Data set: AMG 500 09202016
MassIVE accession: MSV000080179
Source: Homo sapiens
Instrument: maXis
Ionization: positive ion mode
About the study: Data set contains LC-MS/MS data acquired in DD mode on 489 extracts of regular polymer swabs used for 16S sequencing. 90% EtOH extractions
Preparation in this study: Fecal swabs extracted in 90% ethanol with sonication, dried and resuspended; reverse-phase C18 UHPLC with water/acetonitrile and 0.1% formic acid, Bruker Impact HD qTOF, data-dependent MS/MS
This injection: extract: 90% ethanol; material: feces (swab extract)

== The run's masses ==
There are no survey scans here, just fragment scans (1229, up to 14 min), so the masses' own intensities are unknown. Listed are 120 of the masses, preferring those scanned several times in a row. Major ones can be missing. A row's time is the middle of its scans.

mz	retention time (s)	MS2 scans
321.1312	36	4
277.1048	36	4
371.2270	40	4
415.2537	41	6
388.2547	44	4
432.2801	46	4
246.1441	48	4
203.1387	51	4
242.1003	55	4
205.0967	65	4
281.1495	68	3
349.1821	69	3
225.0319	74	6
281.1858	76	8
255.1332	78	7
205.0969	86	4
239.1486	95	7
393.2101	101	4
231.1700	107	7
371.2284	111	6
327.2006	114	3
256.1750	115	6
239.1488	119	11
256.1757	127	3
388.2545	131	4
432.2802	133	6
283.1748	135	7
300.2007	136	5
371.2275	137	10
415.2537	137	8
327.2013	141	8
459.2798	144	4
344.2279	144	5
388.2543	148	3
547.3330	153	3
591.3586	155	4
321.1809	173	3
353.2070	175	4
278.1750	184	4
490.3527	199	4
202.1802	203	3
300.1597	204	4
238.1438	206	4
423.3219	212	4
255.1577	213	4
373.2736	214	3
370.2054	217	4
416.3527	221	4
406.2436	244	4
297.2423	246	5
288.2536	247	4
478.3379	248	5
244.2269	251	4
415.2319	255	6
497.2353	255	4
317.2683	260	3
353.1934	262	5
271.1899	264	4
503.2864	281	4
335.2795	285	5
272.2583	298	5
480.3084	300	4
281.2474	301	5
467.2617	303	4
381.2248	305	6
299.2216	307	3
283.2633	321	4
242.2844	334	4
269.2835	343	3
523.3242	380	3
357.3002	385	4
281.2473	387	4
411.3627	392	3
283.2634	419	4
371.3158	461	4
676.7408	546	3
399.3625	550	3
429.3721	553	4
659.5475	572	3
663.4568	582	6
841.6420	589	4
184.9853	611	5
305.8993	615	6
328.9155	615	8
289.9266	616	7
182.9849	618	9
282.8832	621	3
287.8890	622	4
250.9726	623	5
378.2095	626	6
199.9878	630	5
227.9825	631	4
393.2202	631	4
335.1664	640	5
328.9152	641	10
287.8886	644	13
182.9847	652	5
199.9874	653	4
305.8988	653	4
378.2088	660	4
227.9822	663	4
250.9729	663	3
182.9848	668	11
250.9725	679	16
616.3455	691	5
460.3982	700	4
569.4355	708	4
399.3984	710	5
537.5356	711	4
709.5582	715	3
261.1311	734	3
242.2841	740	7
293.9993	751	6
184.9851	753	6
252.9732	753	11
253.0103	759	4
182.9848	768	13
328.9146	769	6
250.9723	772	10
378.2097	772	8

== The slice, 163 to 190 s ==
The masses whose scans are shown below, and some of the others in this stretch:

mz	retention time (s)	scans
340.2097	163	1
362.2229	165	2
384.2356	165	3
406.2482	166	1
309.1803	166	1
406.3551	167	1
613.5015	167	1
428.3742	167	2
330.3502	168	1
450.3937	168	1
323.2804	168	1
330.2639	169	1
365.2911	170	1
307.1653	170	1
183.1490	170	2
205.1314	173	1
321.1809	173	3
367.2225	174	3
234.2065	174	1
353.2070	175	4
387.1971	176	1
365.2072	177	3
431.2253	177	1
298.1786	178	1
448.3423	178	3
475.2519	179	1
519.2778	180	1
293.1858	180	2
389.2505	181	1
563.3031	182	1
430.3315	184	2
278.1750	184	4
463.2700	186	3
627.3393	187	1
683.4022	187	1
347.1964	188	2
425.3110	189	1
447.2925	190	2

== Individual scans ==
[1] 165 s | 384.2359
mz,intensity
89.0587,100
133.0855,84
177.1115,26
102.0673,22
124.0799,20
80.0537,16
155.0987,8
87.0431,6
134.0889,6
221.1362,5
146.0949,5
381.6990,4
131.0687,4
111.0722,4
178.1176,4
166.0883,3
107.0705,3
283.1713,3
Tentative composition C20H34NO6+. This scan alone may not settle the call. Confidence 0.70.
Peak assignments:
87.0431 C4H7O2+
89.0587 C4H9O2+
133.0855 C6H13O3+
146.0949 C10H12N+
177.1115 C8H17O4+

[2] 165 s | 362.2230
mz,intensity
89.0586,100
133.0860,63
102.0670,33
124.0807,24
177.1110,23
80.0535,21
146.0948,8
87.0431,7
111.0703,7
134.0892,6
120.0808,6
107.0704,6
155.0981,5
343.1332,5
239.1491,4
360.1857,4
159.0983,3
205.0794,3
Fragments with one fitting formula: 133.0860 C6H13O3+, 120.0808 C8H10N+, 107.0704 C4H11O3+, 89.0586 C4H9O2+, 87.0431 C4H7O2+. Often a marker: 133.0860 (polyethylene glycol unit), 89.0586 (polyethylene glycol unit); isomers are possible.

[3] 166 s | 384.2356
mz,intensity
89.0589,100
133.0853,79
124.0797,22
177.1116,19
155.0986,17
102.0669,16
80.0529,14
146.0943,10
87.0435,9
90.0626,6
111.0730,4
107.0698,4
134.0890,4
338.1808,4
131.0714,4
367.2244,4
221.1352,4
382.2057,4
Tentative composition C20H34NO6+. This scan alone may not settle the call. Confidence 0.65.
Peak assignments:
87.0435 C4H7O2+
89.0589 C4H9O2+
107.0698 C4H11O3+
133.0853 C6H13O3+
177.1116 C8H17O4+

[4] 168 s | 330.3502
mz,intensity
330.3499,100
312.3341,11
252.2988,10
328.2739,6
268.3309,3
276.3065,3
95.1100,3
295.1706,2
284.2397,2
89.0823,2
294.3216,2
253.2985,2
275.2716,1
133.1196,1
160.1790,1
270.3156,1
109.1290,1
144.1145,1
Not annotated.

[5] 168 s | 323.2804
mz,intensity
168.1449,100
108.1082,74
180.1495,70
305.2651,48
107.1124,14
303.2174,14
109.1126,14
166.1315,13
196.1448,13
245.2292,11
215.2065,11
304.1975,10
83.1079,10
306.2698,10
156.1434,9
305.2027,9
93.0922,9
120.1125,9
Fragments with one fitting formula: 120.1125 C4H14N3O+.

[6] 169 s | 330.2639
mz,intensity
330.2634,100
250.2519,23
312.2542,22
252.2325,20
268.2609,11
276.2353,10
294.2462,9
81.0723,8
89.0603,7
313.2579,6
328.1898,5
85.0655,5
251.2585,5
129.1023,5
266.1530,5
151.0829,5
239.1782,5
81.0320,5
Ion formula C18H36NO4+; adduct and structure open.

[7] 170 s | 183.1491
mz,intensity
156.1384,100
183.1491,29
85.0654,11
C10H19N2O+; most likely C10H18N2O as [M+H]+. No structure assigned. This scan alone may not settle the call. Confidence 0.91.
Peak assignments:
156.1384 C9H18NO+ (HCN lost)
183.1491 precursor

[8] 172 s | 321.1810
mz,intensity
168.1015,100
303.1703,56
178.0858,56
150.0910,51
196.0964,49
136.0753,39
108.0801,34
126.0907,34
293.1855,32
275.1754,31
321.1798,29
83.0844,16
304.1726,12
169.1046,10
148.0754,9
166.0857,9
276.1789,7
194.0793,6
C17H25N2O4+; most likely C17H24N2O4 as [M+H]+. No structure assigned. Confidence 0.91.
Peak assignments:
83.0844 C6H11+
108.0801 C7H10N+
126.0907 C7H12NO+
136.0753 C8H10NO+
148.0754 C9H10NO+
150.0910 C9H12NO+
166.0857 C9H12NO2+
168.1015 C9H14NO2+
178.0858 C10H12NO2+
194.0793 C10H12NO3+
196.0964 C10H14NO3+
275.1754 C16H23N2O2+ (CH2O2 lost)
293.1855 C16H25N2O3+ (CO lost)
303.1703 C17H23N2O3+ (H2O lost)
321.1798 precursor

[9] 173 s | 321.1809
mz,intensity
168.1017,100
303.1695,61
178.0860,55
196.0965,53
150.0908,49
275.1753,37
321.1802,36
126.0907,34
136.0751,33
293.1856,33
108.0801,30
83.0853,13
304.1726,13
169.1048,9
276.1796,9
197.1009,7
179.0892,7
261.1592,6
C17H25N2O4+; most likely C17H24N2O4 as [M+H]+. No structure assigned. Confidence 0.91.
Peak assignments:
83.0853 C6H11+
108.0801 C7H10N+
126.0907 C7H12NO+
136.0751 C8H10NO+
150.0908 C9H12NO+
168.1017 C9H14NO2+
178.0860 C10H12NO2+
196.0965 C10H14NO3+
261.1592 C15H21N2O2+ (C2H4O2 lost)
275.1753 C16H23N2O2+ (CH2O2 lost)
293.1856 C16H25N2O3+ (CO lost)
303.1695 C17H23N2O3+ (H2O lost)
321.1802 precursor

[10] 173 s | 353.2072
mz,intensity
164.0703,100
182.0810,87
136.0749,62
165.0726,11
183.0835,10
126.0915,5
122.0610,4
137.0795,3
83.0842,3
Tentative composition C18H29N2O5+. Confidence 0.71.
Peak assignments:
126.0915 C7H12NO+
136.0749 C8H10NO+
164.0703 C9H10NO2+
182.0810 C9H12NO3+

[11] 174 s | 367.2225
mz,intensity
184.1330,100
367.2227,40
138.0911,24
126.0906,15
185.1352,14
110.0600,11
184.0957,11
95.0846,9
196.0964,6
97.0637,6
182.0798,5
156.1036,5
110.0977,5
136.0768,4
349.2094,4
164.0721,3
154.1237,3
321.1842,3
C19H31N2O5+ fits the precursor's mass; [M+H]+ of C19H30N2O5. Structure not assigned.
Peak assignments:
95.0846 C7H11+
97.0637 C6H9O+
110.0600 C6H8NO+
126.0906 C7H12NO+
138.0911 C8H12NO+
182.0798 C9H12NO3+
184.0957 C9H14NO3+
184.1330 C10H18NO2+
196.0964 C10H14NO3+
367.2227 precursor

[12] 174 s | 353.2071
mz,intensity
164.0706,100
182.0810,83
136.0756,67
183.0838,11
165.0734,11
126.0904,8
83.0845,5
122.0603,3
Tentative composition C18H29N2O5+. Confidence 0.71.
Peak assignments:
83.0845 C6H11+
126.0904 C7H12NO+
136.0756 C8H10NO+
164.0706 C9H10NO2+
182.0810 C9H12NO3+

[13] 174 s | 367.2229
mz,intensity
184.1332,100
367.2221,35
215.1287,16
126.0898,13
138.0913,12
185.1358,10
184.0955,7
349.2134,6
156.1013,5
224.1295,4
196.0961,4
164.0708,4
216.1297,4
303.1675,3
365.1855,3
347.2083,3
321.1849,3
Candidate ion formulas, none certain: C19H31N2O5+ 0.85. Top candidate: [M+H]+ of C19H30N2O5. Assuming C19H31N2O5+: assigned product ions: 196.0961 C10H14NO3+, 184.1332 C10H18NO2+, 184.0955 C9H14NO3+, 156.1013 C8H14NO2+, 138.0913 C8H12NO+, 126.0898 C7H12NO+.

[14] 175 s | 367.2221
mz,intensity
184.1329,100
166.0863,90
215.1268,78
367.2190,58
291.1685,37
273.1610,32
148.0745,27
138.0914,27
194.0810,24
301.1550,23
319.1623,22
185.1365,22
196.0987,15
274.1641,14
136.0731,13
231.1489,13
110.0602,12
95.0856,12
Tentative composition C19H31N2O5+. Confidence 0.55.
Peak assignments:
95.0856 C7H11+
110.0602 C6H8NO+
138.0914 C8H12NO+
148.0745 C9H10NO+
166.0863 C9H12NO2+
184.1329 C10H18NO2+
194.0810 C10H12NO3+
196.0987 C13H12N2+•
215.1268 C11H19O4+
231.1489 C14H19N2O+
291.1685 C16H23N2O3+ (C3H8O2 lost)
319.1623 C17H23N2O4+
367.2190 precursor

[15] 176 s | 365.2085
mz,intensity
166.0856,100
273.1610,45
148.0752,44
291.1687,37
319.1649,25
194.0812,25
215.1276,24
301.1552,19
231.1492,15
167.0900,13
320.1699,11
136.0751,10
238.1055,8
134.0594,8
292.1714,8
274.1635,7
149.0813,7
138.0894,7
Tentative composition C19H29N2O5+. Confidence 0.75.
Peak assignments:
134.0594 C8H8NO+
136.0751 C8H10NO+
148.0752 C9H10NO+
166.0856 C9H12NO2+
194.0812 C10H12NO3+
215.1276 C11H19O4+
238.1055 C12H16NO4+
291.1687 C16H23N2O3+ (C3H6O2 lost)
319.1649 C17H23N2O4+ (C2H6O lost)

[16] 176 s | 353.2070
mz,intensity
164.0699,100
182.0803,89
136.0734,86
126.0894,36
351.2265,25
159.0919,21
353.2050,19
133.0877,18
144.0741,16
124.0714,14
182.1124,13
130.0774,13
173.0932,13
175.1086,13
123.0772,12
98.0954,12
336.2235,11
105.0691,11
Tentative composition C18H29N2O5+. Confidence 0.59.
Peak assignments:
98.0954 C6H12N+
105.0691 C8H9+
130.0774 C10H10+•
159.0919 C10H11N2+
164.0699 C9H10NO2+
182.0803 C9H12NO3+
353.2050 precursor

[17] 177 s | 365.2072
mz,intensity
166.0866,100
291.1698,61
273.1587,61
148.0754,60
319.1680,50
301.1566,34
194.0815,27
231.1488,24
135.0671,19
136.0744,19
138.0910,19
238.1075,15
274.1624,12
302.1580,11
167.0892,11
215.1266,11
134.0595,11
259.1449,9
Tentative composition C19H29N2O5+. Confidence 0.75.
Peak assignments:
134.0595 C8H8NO+
135.0671 C8H9NO+•
136.0744 C8H10NO+
138.0910 C8H12NO+
148.0754 C9H10NO+
215.1266 C11H19O4+
231.1488 C14H19N2O+
273.1587 C16H21N2O2+ (C3H8O3 lost)
291.1698 C16H23N2O3+ (C3H6O2 lost)

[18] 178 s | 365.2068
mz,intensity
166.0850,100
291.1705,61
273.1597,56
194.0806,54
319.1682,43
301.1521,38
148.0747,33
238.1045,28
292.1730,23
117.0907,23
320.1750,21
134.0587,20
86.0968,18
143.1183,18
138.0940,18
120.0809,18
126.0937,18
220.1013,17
Tentative composition C19H29N2O5+. Confidence 0.59.
Peak assignments:
86.0968 C5H12N+
117.0907 C6H13O2+
120.0809 C8H10N+
134.0587 C8H8NO+
148.0747 C9H10NO+
166.0850 C9H12NO2+
194.0806 C10H12NO3+
273.1597 C16H21N2O2+ (C3H8O3 lost)
301.1521 C17H21N2O3+

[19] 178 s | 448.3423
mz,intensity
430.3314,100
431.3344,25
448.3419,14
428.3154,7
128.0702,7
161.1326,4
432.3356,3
Ion formula C27H46NO4+; adduct and structure open. Confidence 1.00. Likely class: Steroids and steroid derivatives.
Peak assignments:
128.0702 C6H10NO2+
161.1326 C12H17+
430.3314 C27H44NO3+ (H2O lost)
448.3419 precursor

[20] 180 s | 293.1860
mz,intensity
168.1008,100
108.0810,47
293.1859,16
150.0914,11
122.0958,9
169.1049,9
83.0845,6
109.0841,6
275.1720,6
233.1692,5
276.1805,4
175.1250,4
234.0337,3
C16H25N2O3+; most likely C16H24N2O3 as [M+H]+. No structure assigned. This scan alone may not settle the call. Confidence 0.75.
Peak assignments:
83.0845 C6H11+
108.0810 C7H10N+
122.0958 C8H12N+
150.0914 C9H12NO+
168.1008 C9H14NO2+
293.1859 precursor

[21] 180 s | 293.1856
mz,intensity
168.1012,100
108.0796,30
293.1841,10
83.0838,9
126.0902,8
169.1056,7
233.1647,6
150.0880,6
C16H25N2O3+; most likely C16H24N2O3 as [M+H]+. No structure assigned. This scan alone may not settle the call. Confidence 0.75.
Peak assignments:
108.0796 C7H10N+
126.0902 C7H12NO+
168.1012 C9H14NO2+
233.1647 C14H21N2O+ (C2H4O2 lost)
293.1841 precursor

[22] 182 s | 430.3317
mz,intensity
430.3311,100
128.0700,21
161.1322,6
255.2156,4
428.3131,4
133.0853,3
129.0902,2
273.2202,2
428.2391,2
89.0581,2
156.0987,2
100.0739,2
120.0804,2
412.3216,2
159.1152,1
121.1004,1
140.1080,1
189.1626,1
Ion formula C27H44NO3+; adduct and structure open. Confidence 0.96.
Peak assignments:
120.0804 C8H10N+
121.1004 C9H13+
128.0700 C6H10NO2+
129.0902 C7H13O2+
159.1152 C12H15+
161.1322 C12H17+
189.1626 C14H21+
273.2202 C19H29O+
430.3311 precursor

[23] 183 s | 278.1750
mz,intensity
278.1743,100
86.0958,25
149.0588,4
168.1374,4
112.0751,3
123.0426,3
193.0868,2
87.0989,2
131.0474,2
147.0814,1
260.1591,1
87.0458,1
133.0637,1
[M+H]+ of C16H23NO3, probably O=C(CCCCc1ccc(O)c(O)c1)N1CCCCC1. Confidence 0.74. Likely class: Piperidines.
Structure candidates for C16H23NO3 [M+H]+, most likely first:
O=C(CCCCc1ccc(O)c(O)c1)N1CCCCC1, p=74%
other, p=26%
Peak assignments:
86.0958 C5H12N+ from *N1CCCCC1
112.0751 C6H10NO+ from *C(=O)N1CCCCC1
123.0426 C7H7O2+ from *Cc1ccc(O)c(O)c1
149.0588 C9H9O2+
168.1374 C10H18NO+ from *CCCCC(=O)N1CCCCC1
278.1743 precursor

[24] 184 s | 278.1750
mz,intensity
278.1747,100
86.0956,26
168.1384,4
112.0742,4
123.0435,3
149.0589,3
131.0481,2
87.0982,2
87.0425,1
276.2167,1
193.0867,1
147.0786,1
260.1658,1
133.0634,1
C16H24NO3+; most likely C16H23NO3 as [M+H]+. No structure assigned. This scan alone may not settle the call. Confidence 0.87.
Structure candidates for C16H23NO3 [M+H]+, most likely first:
O=C(CCCCc1ccc(O)c(O)c1)N1CCCCC1, p=34%
other, p=66%
Peak assignments:
86.0956 C5H12N+
112.0742 C6H10NO+
123.0435 C7H7O2+
131.0481 C9H7O+
133.0634 C9H9O+
149.0589 C9H9O2+
168.1384 C10H18NO+
278.1747 precursor

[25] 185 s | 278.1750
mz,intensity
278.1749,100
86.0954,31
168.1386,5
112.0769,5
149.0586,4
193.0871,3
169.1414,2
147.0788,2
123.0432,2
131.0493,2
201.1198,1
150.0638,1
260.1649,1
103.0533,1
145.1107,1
[M+H]+ of C16H23NO3, probably O=C(CCCCc1ccc(O)c(O)c1)N1CCCCC1. Confidence 0.71. Likely class: Piperidines. This scan alone may not settle the call.
Structure candidates for C16H23NO3 [M+H]+, most likely first:
O=C(CCCCc1ccc(O)c(O)c1)N1CCCCC1, p=71%
other, p=29%
Peak assignments:
86.0954 C5H12N+ from *N1CCCCC1
123.0432 C7H7O2+ from *Cc1ccc(O)c(O)c1
131.0493 C9H7O+
149.0586 C9H9O2+
278.1749 precursor

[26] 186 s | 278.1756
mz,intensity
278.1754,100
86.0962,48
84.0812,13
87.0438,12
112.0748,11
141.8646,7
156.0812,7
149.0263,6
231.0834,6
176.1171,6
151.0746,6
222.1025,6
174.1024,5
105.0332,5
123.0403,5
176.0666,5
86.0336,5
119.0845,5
Tentative composition C16H24NO3+. Confidence 0.79.
Peak assignments:
84.0812 C5H10N+
86.0962 C5H12N+
87.0438 C4H7O2+
105.0332 C7H5O+
112.0748 C6H10NO+
119.0845 C9H11+
151.0746 C9H11O2+
174.1024 C12H14O+•
278.1754 precursor

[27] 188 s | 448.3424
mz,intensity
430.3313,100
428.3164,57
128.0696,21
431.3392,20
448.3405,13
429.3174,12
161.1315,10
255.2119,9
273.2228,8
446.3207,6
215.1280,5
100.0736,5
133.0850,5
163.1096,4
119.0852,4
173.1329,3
Ion formula C27H46NO4+; adduct and structure open. Confidence 1.00. Likely class: Steroids and steroid derivatives.
Peak assignments:
128.0696 C6H10NO2+
161.1315 C12H17+
430.3313 C27H44NO3+ (H2O lost)
431.3392 C27H45NO3+•
448.3405 precursor

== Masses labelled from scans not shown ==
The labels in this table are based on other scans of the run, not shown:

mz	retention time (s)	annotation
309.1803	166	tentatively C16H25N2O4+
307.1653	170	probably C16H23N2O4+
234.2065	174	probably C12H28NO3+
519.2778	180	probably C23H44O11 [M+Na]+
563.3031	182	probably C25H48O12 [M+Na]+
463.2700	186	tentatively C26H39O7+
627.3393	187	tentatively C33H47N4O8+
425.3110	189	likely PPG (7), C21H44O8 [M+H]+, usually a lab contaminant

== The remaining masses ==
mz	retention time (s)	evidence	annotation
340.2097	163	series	probably an ethoxylated polymer, one of a series with steps of C2H4O
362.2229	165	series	probably an ethoxylated polymer, one of a series with steps of C2H4O
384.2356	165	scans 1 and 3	tentatively C20H34NO6+, in a PEG-type series, so probably a contaminant
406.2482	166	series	probably an ethoxylated polymer, one of a series with steps of C2H4O
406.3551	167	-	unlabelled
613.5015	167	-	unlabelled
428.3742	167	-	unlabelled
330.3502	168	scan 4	unlabelled
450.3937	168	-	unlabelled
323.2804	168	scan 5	unlabelled
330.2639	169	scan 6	probably C18H36NO4+
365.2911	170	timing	probably [2M+H]+ of the molecule that gives 183.1490 (C10H18N2O)
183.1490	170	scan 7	probably C10H18N2O [M+H]+
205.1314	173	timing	probably [M+Na]+ of the molecule that gives 183.1490 (C10H18N2O)
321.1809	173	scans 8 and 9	probably C17H24N2O4 [M+H]+
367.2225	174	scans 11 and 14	probably C19H30N2O5 [M+H]+
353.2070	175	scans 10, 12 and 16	tentatively C18H29N2O5+
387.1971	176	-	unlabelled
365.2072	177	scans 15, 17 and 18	tentatively C19H29N2O5+
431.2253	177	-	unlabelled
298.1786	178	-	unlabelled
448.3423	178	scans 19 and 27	C27H46NO4+
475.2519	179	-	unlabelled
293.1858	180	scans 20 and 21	probably C16H24N2O3 [M+H]+
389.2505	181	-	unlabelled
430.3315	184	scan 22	C27H44NO3+
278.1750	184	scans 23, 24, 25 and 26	likely O=C(CCCCc1ccc(O)c(O)c1)N1CCCCC1, C16H23NO3 [M+H]+
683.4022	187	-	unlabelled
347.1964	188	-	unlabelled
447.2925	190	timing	probably [M+Na]+ of the molecule that gives 425.3110 (likely PPG (7)), usually a lab contaminant

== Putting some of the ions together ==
- At 170 s, 3 masses probably come from one molecule, C10H18N2O: 183.1490 [M+H]+, 205.1314 [M+Na]+ and 365.2911 [2M+H]+.
- At 189 s, 2 masses probably come from one molecule, likely PPG (7) (C21H44O8), usually a lab contaminant: 425.3110 [M+H]+ and 447.2925 [M+Na]+.